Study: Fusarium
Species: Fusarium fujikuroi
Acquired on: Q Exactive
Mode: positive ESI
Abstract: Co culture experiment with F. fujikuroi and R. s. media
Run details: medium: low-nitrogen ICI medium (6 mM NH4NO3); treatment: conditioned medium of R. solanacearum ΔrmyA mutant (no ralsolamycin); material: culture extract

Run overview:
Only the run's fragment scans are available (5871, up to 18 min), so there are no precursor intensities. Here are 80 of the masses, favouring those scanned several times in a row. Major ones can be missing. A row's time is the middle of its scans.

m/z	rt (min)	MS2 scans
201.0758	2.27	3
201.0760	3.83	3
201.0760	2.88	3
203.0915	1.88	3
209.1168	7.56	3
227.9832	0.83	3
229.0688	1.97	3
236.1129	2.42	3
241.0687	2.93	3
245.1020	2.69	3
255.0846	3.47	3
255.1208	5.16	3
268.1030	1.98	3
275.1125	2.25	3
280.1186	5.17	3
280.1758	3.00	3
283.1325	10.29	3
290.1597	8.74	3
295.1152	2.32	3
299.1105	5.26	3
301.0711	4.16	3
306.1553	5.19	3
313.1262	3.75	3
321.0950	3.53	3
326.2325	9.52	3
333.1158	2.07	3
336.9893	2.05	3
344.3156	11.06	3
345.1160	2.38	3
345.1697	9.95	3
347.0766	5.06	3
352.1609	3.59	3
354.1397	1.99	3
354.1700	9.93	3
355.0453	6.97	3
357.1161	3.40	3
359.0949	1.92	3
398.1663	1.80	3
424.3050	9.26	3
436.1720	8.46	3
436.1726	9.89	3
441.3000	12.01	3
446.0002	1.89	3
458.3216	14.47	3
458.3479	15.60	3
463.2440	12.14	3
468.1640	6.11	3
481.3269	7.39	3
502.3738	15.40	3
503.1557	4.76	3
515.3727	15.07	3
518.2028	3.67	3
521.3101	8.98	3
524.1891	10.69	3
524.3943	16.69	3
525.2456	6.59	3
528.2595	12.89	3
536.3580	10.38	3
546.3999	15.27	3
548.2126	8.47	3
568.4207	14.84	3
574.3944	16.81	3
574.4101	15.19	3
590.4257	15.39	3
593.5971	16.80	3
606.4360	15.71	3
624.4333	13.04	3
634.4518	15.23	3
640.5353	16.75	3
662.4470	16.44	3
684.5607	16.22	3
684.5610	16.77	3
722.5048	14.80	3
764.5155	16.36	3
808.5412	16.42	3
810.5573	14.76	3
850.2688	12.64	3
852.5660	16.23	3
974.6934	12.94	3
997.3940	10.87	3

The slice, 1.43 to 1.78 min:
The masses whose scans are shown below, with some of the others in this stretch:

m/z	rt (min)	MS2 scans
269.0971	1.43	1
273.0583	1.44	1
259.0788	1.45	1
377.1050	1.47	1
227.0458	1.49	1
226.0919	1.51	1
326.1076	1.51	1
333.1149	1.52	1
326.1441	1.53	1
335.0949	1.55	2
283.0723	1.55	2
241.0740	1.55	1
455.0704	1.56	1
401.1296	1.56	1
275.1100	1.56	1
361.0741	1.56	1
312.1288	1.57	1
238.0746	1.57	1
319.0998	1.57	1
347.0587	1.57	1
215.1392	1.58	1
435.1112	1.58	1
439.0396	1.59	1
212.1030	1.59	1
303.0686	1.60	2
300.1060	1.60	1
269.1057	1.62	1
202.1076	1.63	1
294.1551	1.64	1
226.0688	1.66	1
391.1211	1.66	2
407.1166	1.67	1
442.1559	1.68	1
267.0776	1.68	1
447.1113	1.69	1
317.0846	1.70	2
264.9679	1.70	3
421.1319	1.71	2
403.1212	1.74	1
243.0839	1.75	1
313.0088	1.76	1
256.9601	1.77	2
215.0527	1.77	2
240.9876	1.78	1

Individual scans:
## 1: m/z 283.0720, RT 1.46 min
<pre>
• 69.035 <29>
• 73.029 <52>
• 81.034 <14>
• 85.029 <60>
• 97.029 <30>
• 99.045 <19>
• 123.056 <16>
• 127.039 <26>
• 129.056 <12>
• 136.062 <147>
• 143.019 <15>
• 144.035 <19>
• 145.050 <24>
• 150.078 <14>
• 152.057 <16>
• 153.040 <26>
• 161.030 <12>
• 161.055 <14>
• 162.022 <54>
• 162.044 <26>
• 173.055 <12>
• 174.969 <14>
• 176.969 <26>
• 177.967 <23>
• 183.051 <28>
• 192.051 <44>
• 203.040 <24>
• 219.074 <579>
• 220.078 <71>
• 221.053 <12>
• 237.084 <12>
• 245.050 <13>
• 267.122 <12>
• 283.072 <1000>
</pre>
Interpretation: Low-mass fragments fit 136.062 C5H6N5+, 97.029 C5H5O2+, 85.029 C4H5O2+, 73.029 C3H5O2+.

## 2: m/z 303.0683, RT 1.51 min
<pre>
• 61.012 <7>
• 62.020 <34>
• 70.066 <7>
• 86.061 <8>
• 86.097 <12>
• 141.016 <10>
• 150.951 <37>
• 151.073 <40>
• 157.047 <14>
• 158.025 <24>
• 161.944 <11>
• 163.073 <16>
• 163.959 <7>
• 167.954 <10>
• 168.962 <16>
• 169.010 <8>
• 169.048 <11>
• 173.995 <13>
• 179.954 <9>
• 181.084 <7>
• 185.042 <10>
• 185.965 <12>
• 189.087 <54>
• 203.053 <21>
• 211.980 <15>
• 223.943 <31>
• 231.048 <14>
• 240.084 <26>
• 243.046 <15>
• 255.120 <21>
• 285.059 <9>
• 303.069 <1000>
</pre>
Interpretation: Neutral losses: H2O to 285.059, C6H10O5 to 141.016. Low-mass fragments fit 86.097 C5H12N+, 86.061 C4H8NO+, 70.066 C4H8N+.

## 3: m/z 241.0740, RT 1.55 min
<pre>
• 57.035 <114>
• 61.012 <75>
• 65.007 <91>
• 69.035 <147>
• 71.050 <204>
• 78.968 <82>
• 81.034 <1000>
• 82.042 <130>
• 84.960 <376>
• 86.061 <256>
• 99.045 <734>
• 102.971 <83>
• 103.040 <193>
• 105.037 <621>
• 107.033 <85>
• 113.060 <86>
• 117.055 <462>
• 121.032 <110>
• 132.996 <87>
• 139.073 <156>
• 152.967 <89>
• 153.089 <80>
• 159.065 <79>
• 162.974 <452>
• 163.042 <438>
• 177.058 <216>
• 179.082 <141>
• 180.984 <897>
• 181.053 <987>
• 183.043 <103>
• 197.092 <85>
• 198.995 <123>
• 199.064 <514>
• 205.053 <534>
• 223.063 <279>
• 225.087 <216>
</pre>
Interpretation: Neutral losses: H2O to 223.063, 2 H2O to 205.053, C2H2O to 199.064, C2H4O2 to 181.053. Low-mass fragments fit 117.055 C5H9O3+, 113.060 C6H9O2+, 103.040 C4H7O3+, 99.045 C5H7O2+, 86.061 C4H8NO+, 81.034 C5H5O+, 71.050 C4H7O+, 69.035 C4H5O+.

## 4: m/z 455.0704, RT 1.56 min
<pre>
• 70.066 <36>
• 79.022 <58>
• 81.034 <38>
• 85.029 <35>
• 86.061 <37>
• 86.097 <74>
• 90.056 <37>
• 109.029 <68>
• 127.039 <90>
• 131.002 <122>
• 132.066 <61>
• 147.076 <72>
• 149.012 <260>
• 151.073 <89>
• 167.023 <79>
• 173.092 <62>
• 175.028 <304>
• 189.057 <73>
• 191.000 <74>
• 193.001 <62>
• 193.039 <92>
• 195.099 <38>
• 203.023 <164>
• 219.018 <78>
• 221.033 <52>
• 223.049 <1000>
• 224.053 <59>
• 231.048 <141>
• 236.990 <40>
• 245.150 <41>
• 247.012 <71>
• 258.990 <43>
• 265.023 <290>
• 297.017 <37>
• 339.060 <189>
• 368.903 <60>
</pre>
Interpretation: Low-mass fragments fit 147.076 C5H11N2O3+, 132.066 C5H10NO3+, 127.039 C6H7O3+, 109.029 C6H5O2+, 86.097 C5H12N+.

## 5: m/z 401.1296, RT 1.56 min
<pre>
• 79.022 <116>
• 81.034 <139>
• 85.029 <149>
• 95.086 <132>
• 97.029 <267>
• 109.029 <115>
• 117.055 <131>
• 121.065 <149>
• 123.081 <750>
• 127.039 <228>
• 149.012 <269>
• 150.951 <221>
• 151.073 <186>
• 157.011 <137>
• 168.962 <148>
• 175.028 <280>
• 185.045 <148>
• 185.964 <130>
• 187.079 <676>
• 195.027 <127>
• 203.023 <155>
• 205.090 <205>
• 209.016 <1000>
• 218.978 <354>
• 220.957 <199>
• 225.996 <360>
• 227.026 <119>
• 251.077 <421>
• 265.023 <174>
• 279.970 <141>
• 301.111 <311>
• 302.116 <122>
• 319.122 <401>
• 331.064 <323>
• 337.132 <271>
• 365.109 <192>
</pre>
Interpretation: Ranked ion formulas (unconfirmed): C17H26N2O5PS+, score 0.17. Neutral losses: 2 H2O to 365.109. Low-mass fragments fit 127.039 C6H7O3+, 123.081 C8H11O+, 121.065 C8H9O+, 117.055 C5H9O3+, 109.029 C6H5O2+, 97.029 C5H5O2+, 95.086 C7H11+, 85.029 C4H5O2+, 81.034 C5H5O+.

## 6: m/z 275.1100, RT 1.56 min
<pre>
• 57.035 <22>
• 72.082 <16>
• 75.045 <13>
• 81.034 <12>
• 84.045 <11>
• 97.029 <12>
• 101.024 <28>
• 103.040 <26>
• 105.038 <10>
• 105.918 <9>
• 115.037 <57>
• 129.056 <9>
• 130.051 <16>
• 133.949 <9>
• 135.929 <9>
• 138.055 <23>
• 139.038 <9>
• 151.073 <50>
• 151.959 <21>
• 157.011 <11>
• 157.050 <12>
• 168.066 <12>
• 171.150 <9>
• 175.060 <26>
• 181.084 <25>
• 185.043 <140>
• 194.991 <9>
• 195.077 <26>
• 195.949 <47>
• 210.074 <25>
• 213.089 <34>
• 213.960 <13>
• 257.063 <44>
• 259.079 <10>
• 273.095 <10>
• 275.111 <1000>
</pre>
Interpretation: Low-mass fragments fit 103.040 C4H7O3+, 97.029 C5H5O2+, 81.034 C5H5O+, 75.045 C3H7O2+, 72.082 C4H10N+.

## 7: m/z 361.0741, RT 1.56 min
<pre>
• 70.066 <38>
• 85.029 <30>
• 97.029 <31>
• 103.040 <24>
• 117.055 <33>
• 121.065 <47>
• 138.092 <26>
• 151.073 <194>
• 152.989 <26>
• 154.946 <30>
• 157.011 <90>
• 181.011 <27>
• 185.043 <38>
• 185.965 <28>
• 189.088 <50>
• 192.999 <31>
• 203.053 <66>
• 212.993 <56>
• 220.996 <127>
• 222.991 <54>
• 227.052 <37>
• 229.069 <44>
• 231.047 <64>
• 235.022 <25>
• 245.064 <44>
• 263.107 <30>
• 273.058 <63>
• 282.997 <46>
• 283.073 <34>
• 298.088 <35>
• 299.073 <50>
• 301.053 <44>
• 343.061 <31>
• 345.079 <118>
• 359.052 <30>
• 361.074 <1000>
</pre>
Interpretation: Neutral losses: C2H4O2 to 301.053, C6H8O6 to 185.043, C6H12O6 to 181.011. Low-mass fragments fit 138.092 C8H12NO+, 121.065 C8H9O+, 117.055 C5H9O3+, 103.040 C4H7O3+, 97.029 C5H5O2+, 85.029 C4H5O2+, 70.066 C4H8N+.

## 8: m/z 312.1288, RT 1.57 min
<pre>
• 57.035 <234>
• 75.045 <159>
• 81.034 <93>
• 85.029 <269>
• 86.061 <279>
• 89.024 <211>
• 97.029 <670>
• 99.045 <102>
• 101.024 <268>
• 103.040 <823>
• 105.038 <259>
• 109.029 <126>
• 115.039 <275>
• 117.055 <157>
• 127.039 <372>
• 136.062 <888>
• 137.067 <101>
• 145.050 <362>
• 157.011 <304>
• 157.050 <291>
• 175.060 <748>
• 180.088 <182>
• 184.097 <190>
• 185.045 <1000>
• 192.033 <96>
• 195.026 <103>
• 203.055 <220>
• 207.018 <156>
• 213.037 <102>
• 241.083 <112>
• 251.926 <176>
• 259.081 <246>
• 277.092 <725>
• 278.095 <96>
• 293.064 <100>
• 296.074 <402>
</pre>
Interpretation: Tentative composition C11H22NO9+. This ion alone may not settle the call.
Assigned peaks: 57.035 C3H5O+; 75.045 C3H7O2+; 81.034 C5H5O+; 85.029 C4H5O2+; 86.061 C4H8NO+; 89.024 C3H5O3+; 97.029 C5H5O2+; 99.045 C5H7O2+; 101.024 C4H5O3+; 103.040 C4H7O3+; 109.029 C6H5O2+; 115.039 C5H7O3+ loss of C6H15NO6; 117.055 C5H9O3+ loss of C6H13NO6; 127.039 C6H7O3+; 145.050 C6H9O4+ loss of C5H13NO5; 157.050 C7H9O4+; 175.060 C7H11O5+ loss of C4H11NO4; 184.097 C9H14NO3+; 185.045 C8H9O5+; 203.055 C8H11O6+; 259.081 C11H15O7+ loss of 2 H2O + NH3; 277.092 C11H17O8+ loss of H2O + NH3

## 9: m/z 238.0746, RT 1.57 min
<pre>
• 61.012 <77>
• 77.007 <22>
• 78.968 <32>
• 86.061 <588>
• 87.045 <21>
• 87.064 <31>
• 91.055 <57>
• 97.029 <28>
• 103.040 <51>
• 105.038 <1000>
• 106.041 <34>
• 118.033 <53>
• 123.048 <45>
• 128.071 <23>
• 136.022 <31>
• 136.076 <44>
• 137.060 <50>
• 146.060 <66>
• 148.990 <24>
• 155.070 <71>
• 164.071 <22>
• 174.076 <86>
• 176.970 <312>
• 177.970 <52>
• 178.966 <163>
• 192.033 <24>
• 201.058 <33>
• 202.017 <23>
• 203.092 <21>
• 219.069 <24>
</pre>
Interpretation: Tentative composition C8H16NO5S+.
Assigned peaks: 61.012 C2H5S+ loss of C6H11NO5; 86.061 C4H8NO+ loss of C4H8O4S; 91.055 C7H7+; 103.040 C4H7O3+ loss of C4H9NO2S; 105.038 C4H9OS+ loss of C4H7NO4; 118.033 C4H8NOS+ loss of C4H8O4; 123.048 C4H11O2S+ loss of C4H5NO3; 136.076 C8H10NO+; 137.060 C8H9O2+; 155.070 C8H11O3+; 174.076 C7H12NO4+ loss of CH4OS

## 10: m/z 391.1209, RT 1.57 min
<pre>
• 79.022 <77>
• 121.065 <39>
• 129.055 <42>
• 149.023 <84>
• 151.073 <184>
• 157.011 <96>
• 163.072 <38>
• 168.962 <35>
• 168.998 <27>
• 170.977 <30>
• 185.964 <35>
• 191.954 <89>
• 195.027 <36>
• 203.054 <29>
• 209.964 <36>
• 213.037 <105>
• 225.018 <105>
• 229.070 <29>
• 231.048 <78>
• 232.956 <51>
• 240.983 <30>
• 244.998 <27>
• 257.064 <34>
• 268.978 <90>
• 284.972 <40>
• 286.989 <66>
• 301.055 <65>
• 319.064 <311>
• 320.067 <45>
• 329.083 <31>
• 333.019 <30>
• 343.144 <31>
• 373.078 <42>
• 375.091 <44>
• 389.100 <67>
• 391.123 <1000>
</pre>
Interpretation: Ranked ion formulas (unconfirmed): C14H24NaO11+, score 0.16. Low-mass fragments fit 121.065 C8H9O+.

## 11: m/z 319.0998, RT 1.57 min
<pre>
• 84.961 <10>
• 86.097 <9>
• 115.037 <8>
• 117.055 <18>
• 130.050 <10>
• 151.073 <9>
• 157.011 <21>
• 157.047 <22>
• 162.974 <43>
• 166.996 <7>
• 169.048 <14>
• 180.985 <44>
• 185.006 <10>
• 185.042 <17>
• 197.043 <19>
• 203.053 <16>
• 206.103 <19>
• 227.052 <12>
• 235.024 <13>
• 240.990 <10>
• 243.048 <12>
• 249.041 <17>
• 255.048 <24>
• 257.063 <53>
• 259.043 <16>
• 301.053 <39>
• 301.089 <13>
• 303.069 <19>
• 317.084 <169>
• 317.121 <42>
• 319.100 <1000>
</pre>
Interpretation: Likely formula C11H20O9 ([M+Na]+, ion C11H20NaO9+).

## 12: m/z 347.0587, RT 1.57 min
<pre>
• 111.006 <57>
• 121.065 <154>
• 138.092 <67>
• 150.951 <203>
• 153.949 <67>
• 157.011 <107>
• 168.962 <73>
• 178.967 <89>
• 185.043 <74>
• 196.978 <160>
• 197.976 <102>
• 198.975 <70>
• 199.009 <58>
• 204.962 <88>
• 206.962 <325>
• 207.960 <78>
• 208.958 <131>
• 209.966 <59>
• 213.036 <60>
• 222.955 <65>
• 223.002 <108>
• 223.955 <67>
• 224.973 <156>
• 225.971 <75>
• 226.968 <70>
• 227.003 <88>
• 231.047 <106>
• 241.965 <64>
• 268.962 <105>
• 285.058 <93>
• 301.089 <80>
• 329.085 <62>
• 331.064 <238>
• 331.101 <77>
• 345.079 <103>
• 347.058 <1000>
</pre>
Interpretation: Ion formula C11H16NaO11+; adduct and structure open. This scan alone may not settle the call.

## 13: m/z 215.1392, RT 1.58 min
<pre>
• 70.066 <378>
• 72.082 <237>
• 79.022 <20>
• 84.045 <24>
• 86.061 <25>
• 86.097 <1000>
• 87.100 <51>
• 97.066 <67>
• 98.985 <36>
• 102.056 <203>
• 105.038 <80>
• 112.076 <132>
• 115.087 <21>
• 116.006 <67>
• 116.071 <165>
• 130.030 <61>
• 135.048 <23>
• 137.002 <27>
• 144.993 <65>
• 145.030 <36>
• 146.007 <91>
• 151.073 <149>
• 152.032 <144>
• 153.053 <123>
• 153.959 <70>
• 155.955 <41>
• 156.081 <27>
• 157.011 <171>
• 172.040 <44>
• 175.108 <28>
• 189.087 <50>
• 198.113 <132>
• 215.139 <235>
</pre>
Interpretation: Likely formula C10H18N2O3 ([M+H]+, ion C10H19N2O3+). Class: Carboxylic acids and derivatives.
Assigned peaks: 70.066 C4H8N+ loss of C6H11NO3; 72.082 C4H10N+ loss of C6H9NO3; 86.097 C5H12N+ loss of C5H7NO3; 97.066 C6H9O+ loss of C4H10N2O2; 102.056 C4H8NO2+ loss of C6H11NO; 112.076 C6H10NO+ loss of C4H9NO2; 116.071 C5H10NO2+ loss of C5H9NO; 198.113 C10H16NO3+ loss of NH3; 215.139 precursor

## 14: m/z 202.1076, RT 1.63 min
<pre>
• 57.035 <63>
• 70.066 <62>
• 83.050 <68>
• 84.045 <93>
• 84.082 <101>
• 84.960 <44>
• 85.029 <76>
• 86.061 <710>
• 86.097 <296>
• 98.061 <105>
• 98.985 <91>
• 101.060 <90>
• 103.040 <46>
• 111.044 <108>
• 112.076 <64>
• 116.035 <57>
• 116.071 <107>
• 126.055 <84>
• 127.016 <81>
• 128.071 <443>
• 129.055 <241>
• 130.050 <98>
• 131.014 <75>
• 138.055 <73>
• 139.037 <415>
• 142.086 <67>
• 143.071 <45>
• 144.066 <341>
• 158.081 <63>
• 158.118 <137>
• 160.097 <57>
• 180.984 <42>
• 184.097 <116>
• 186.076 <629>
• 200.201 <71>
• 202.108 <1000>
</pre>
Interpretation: Ion formula C9H16NO4+; adduct and structure open.
Assigned peaks: 57.035 C3H5O+ loss of C6H11NO3; 70.066 C4H8N+ loss of C5H8O4; 83.050 C5H7O+ loss of C4H9NO3; 84.045 C4H6NO+ loss of C5H10O3; 84.082 C5H10N+ loss of C4H6O4; 85.029 C4H5O2+ loss of C5H11NO2; 86.061 C4H8NO+ loss of C5H8O3; 86.097 C5H12N+ loss of C4H4O4; 98.061 C5H8NO+ loss of C4H8O3; 101.060 C5H9O2+ loss of C4H7NO2; 103.040 C4H7O3+ loss of C5H9NO; 111.044 C6H7O2+ loss of C3H9NO2; 112.076 C6H10NO+ loss of C3H6O3; 116.035 C4H6NO3+ loss of C5H10O; 116.071 C5H10NO2+ loss of C4H6O2; 126.055 C6H8NO2+ loss of C3H8O2; 128.071 C6H10NO2+ loss of C3H6O2; 129.055 C6H9O3+ loss of C3H7NO; 130.050 C5H8NO3+ loss of C4H8O; 138.055 C7H8NO2+; 142.086 C7H12NO2+ loss of C2H4O2; 143.071 C7H11O3+ loss of C2H5NO; 144.066 C6H10NO3+ loss of C3H6O; 158.081 C7H12NO3+ loss of C2H4O; 158.118 C8H16NO2+ loss of CO2; 160.097 C7H14NO3+ loss of C2H2O; 184.097 C9H14NO3+ loss of H2O; 186.076 C8H12NO4+ loss of CH4; 202.108 precursor

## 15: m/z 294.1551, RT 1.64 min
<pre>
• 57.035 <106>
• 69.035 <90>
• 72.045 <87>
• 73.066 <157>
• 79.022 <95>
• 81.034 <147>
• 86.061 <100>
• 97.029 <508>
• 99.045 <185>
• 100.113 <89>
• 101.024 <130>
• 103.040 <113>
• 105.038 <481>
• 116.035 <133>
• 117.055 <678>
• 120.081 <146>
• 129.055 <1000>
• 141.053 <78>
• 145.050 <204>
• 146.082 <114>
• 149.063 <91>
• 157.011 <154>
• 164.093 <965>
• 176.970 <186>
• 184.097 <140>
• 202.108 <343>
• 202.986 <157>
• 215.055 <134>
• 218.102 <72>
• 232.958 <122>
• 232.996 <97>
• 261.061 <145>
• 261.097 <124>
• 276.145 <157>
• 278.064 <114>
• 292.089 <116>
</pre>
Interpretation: Tentative composition C12H24NO7+.
Assigned peaks: 57.035 C3H5O+; 69.035 C4H5O+; 72.045 C3H6NO+; 73.066 C4H9O+; 81.034 C5H5O+; 86.061 C4H8NO+; 97.029 C5H5O2+; 99.045 C5H7O2+ loss of C7H17NO5; 100.113 C6H14N+ loss of C6H10O7; 101.024 C4H5O3+ loss of C8H19NO4; 103.040 C4H7O3+ loss of C8H17NO4; 116.035 C4H6NO3+ loss of C8H18O4; 117.055 C5H9O3+ loss of C7H15NO4; 120.081 C8H10N+; 129.055 C6H9O3+ loss of C6H15NO4; 145.050 C6H9O4+ loss of C6H15NO3; 146.082 C6H12NO3+ loss of C6H12O4; 164.093 C6H14NO4+ loss of C6H10O3; 184.097 C9H14NO3+; 202.108 C9H16NO4+ loss of C3H8O3; 276.145 C12H22NO6+ loss of H2O

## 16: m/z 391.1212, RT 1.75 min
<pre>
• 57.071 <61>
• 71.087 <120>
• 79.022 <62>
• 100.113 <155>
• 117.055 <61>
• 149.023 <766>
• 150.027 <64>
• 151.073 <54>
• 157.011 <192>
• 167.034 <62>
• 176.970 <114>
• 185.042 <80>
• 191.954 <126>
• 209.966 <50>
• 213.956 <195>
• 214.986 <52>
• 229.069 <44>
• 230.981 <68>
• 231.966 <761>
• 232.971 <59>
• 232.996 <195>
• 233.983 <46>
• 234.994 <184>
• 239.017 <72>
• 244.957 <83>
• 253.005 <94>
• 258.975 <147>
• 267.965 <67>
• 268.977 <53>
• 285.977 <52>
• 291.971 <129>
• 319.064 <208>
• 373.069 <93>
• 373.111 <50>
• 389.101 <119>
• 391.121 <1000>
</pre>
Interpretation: Reads as metal adduct ion.

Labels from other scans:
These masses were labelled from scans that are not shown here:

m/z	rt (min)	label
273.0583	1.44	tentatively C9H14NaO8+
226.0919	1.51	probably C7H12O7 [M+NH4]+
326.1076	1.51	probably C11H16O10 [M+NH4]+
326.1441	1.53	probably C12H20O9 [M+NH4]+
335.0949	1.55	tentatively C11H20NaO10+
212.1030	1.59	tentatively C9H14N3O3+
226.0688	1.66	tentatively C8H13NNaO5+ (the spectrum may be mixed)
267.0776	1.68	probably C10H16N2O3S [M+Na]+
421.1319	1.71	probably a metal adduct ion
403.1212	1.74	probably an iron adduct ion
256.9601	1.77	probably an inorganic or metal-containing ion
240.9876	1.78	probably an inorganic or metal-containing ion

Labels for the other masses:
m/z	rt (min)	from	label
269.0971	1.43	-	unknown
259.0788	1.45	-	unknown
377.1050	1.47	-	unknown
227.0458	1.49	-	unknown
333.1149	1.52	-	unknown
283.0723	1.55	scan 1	unknown
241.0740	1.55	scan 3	unknown
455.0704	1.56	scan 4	unknown
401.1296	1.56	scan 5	unknown
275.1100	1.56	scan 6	unknown
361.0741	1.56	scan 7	unknown
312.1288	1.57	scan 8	tentatively C11H22NO9+
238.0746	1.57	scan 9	tentatively C8H16NO5S+
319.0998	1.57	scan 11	probably C11H20O9 [M+Na]+
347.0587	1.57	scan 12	probably C11H16NaO11+
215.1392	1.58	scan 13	probably C10H18N2O3 [M+H]+
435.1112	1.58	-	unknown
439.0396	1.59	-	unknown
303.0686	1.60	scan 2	unknown
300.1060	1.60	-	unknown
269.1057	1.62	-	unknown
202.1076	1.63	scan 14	C9H16NO4+
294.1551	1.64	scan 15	tentatively C12H24NO7+
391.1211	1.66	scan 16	probably a metal adduct ion
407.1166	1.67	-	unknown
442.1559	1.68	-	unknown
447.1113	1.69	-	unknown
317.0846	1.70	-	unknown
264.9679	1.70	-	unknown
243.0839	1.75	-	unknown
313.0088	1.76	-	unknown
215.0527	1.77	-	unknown